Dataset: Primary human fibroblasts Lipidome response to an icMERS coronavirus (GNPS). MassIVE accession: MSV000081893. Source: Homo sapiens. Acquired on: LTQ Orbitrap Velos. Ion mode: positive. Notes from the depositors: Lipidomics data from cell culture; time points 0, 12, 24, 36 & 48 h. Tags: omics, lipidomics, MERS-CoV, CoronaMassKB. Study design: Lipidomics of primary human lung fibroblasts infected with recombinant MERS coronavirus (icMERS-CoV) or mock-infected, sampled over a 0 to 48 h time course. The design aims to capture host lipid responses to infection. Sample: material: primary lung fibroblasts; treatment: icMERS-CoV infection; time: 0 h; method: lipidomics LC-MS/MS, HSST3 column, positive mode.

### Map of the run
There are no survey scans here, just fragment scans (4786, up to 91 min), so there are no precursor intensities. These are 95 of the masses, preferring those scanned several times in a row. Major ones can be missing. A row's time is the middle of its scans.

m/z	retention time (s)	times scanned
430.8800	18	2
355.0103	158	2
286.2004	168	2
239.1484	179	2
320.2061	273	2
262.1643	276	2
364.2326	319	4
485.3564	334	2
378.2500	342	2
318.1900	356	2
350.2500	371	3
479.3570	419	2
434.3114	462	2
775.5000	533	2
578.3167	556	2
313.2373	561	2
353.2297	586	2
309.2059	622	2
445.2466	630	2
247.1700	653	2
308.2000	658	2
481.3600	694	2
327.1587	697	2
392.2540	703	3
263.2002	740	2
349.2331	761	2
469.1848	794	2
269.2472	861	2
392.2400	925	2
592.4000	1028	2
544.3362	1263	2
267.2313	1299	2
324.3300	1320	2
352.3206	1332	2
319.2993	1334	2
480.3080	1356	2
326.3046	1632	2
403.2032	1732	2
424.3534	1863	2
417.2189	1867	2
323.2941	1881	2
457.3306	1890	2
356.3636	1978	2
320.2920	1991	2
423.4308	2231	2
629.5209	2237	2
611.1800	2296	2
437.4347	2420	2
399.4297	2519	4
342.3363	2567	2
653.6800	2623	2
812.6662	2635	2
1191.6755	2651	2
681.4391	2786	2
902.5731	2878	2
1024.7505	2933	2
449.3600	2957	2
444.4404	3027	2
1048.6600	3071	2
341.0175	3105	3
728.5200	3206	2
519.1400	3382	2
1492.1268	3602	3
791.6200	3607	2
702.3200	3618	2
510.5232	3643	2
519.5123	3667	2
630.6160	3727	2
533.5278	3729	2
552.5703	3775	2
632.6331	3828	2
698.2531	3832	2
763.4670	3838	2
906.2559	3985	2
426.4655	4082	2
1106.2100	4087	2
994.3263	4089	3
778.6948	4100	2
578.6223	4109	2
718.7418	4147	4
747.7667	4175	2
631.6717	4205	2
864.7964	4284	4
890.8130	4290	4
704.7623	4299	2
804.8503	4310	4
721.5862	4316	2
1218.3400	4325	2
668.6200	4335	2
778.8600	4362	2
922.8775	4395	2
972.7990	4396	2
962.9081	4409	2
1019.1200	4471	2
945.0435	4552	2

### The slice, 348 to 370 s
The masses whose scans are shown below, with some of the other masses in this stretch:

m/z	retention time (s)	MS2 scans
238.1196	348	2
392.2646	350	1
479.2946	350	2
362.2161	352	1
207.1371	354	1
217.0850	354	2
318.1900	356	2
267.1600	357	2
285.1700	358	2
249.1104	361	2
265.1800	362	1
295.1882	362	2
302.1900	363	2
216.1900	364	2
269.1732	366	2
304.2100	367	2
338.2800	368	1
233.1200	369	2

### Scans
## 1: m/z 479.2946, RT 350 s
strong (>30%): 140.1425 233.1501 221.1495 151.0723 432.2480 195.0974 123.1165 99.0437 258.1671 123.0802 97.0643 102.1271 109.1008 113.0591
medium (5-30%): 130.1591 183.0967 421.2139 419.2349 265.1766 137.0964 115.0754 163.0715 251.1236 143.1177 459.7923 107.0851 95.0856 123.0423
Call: Tentative composition C27H43O7+. This scan alone may not settle the call.

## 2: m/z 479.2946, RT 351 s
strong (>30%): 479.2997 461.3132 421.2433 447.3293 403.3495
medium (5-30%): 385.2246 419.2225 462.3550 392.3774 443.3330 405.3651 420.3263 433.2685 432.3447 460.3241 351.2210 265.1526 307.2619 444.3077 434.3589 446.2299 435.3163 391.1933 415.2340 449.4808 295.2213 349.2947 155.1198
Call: Tentative composition C27H43O7+. This scan alone may not settle the call. Some main peaks are unassigned, so the spectrum may be mixed.

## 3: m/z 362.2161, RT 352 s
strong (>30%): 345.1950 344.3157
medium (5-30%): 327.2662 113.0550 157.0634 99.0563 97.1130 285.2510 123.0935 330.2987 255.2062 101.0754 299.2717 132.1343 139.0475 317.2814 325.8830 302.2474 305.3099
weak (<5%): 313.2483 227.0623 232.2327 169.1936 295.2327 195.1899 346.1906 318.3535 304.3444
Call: Tentative composition C17H32NO7+. This scan alone may not settle the call.

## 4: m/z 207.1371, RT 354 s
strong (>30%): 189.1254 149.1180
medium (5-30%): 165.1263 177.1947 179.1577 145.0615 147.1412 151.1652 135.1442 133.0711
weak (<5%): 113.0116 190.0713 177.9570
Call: Tentative composition C13H19O2+. Estimated probability 0.90.
Peak assignments: 165.1263 C11H17O+; 189.1254 C13H17O+

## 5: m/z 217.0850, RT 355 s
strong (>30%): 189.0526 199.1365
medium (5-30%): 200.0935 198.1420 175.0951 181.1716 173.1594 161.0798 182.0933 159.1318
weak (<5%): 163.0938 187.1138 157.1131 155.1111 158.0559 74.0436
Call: Composition C13H13O3+; not identified further. This scan alone may not settle the call. Some main peaks are unassigned, so the spectrum may be mixed.

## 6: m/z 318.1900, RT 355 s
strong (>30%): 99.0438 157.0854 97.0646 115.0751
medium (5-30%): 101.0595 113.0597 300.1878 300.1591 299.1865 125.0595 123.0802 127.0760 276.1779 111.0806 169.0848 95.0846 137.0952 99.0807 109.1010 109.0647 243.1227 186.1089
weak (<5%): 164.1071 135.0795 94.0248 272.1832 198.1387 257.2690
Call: Formula candidates: C15H28NO6+, score 0.79. The first would be C15H27NO6 as [M+H]+. If C15H28NO6+: assigned ions: 276.1779 C13H26NO5+, 272.1832 C14H26NO4+, 243.1227 C12H19O5+, 169.0848 C9H13O3+, 164.1071 C10H14NO+, 157.0854 C8H13O3+, 137.0952 C9H13O+, 135.0795 C9H11O+, 127.0760 C7H11O2+, 125.0595 C7H9O2+, 123.0802 C8H11O+, 115.0751 C6H11O2+, 113.0597 C6H9O2+, 111.0806 C7H11O+, 109.1010 C8H13+, 109.0647 C7H9O+, 101.0595 C5H9O2+, 99.0807 C6H11O+, 99.0438 C5H7O2+, 97.0646 C6H9O+, 95.0846 C7H11+.

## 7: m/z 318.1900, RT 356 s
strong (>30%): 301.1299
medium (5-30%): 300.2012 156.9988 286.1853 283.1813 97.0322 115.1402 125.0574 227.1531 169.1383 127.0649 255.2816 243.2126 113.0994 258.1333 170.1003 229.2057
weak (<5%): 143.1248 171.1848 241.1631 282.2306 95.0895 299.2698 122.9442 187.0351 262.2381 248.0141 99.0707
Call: Composition C15H28NO6+; not identified further. This scan alone may not settle the call.

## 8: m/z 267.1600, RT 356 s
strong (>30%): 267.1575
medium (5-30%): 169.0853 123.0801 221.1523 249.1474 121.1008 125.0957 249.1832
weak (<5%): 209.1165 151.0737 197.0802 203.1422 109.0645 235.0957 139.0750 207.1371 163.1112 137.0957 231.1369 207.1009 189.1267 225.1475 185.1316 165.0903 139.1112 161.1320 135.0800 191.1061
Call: Likely formula C15H22O4 ([M+H]+, ion C15H23O4+). Estimated probability 0.87.
Peak assignments: 109.0645 C7H9O+; 121.1008 C9H13+; 123.0801 C8H11O+; 125.0957 C8H13O+; 135.0800 C9H11O+; 137.0957 C9H13O+; 139.0750 C8H11O2+; 139.1112 C9H15O+; 151.0737 C9H11O2+; 161.1320 C12H17+; 163.1112 C11H15O+; 165.0903 C10H13O2+; 169.0853 C9H13O3+; 185.1316 C14H17+; 189.1267 C13H17O+; 191.1061 C12H15O2+; 197.0802 C10H13O4+; 203.1422 C14H19O+; 207.1009 C12H15O3+; 207.1371 C13H19O2+; 209.1165 C12H17O3+; 221.1523 C14H21O2+; 225.1475 C13H21O3+; 231.1369 C15H19O2+; 249.1474 C15H21O3+; 267.1575 precursor

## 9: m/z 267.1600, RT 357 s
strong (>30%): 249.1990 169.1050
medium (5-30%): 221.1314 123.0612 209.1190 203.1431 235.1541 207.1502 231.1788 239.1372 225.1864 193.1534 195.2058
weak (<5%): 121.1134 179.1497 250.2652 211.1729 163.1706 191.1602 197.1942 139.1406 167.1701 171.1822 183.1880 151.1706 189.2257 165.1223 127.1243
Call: Composition C15H23O4+; not identified further. This scan alone may not settle the call. Some main peaks are unassigned, so the spectrum may be mixed.

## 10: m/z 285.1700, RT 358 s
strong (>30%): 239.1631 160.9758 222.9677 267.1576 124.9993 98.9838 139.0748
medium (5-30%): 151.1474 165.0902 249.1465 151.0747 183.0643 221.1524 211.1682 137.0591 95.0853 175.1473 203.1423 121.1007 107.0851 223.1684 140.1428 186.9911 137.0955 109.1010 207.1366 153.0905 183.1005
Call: Mass differences fit CH2O2 to 239.1631, CH2O2 + H2O to 221.1524, C2H2O3 to 211.1682. Low-mass fragments fit 140.1428 C9H18N+, 121.1007 C9H13+, 109.1010 C8H13+, 107.0851 C8H11+, 95.0853 C7H11+.

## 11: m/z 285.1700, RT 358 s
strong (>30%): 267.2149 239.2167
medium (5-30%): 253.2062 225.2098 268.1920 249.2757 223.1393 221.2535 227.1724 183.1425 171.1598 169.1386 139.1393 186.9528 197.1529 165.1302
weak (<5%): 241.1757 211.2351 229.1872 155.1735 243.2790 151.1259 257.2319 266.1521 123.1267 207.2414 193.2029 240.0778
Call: Tentative composition C15H25O5+. This scan alone may not settle the call. Some main peaks are unassigned, so the spectrum may be mixed.

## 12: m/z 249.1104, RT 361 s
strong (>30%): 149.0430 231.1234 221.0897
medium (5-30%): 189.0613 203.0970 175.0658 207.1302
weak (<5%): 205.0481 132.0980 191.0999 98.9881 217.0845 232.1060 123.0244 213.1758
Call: Composition C14H17O4+; not identified further. This scan alone may not settle the call. Some main peaks are unassigned, so the spectrum may be mixed.

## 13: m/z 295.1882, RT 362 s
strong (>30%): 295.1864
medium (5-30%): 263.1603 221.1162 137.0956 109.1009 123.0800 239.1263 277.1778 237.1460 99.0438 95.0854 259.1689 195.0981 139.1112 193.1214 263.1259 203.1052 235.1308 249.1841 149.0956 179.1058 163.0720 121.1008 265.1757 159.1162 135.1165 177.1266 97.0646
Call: Mass differences fit H2O to 277.1778, CH4O to 263.1603, 2 H2O to 259.1689, C4H8 to 239.1263. Low-mass fragments fit 159.1162 C12H15+, 135.1165 C10H15+, 121.1008 C9H13+, 109.1009 C8H13+, 95.0854 C7H11+.

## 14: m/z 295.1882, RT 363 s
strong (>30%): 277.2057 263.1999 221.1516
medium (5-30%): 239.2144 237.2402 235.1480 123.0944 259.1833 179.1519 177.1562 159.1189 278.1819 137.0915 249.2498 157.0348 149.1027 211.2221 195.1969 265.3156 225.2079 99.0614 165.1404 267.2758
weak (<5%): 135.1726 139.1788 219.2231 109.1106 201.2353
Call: Composition C17H27O4+; not identified further. This scan alone may not settle the call. Some main peaks are unassigned, so the spectrum may be mixed.

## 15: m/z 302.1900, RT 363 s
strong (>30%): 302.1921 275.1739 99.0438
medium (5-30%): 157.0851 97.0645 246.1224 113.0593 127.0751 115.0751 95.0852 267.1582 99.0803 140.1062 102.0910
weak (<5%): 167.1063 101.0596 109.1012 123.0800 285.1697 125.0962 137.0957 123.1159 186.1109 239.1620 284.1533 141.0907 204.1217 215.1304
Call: Low-mass fragments fit 109.1012 C8H13+, 95.0852 C7H11+.

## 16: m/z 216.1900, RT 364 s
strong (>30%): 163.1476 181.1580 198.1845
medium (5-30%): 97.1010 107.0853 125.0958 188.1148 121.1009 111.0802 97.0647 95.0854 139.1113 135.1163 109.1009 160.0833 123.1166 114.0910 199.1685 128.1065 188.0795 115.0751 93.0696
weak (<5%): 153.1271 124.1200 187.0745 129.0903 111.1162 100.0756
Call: Unassigned.

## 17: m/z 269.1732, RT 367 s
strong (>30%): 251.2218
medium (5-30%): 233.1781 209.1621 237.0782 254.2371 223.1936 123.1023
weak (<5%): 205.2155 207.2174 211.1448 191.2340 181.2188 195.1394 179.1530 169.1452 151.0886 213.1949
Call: Composition C15H25O4+; not identified further. This scan alone may not settle the call. Some main peaks are unassigned, so the spectrum may be mixed.

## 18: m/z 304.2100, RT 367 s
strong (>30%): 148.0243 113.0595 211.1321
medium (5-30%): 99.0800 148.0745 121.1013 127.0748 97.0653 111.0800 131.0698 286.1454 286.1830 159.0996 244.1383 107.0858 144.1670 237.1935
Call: Low-mass fragments fit 121.1013 C9H13+, 107.0858 C8H11+.

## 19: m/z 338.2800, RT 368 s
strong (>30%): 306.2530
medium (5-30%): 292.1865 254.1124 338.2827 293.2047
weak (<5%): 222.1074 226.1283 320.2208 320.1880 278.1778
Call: Tentative composition C19H36N3O2+. Estimated probability 0.54.
Peak assignments: 306.2530 C18H32N3O+; 338.2827 precursor

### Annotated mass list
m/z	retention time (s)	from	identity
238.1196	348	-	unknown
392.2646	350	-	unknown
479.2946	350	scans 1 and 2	tentatively C27H43O7+
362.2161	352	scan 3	tentatively C17H32NO7+
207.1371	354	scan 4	tentatively C13H19O2+
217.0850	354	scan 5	probably C13H13O3+ (the spectrum may be mixed)
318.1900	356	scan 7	probably C15H28NO6+
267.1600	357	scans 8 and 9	probably C15H22O4 [M+H]+
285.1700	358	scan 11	tentatively C15H25O5+ (the spectrum may be mixed)
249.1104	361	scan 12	probably C14H17O4+ (the spectrum may be mixed)
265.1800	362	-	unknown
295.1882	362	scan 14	probably C17H27O4+ (the spectrum may be mixed)
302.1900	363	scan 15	unknown
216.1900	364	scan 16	unknown
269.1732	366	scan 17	probably C15H25O4+ (the spectrum may be mixed)
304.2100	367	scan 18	unknown
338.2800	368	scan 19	tentatively C19H36N3O2+
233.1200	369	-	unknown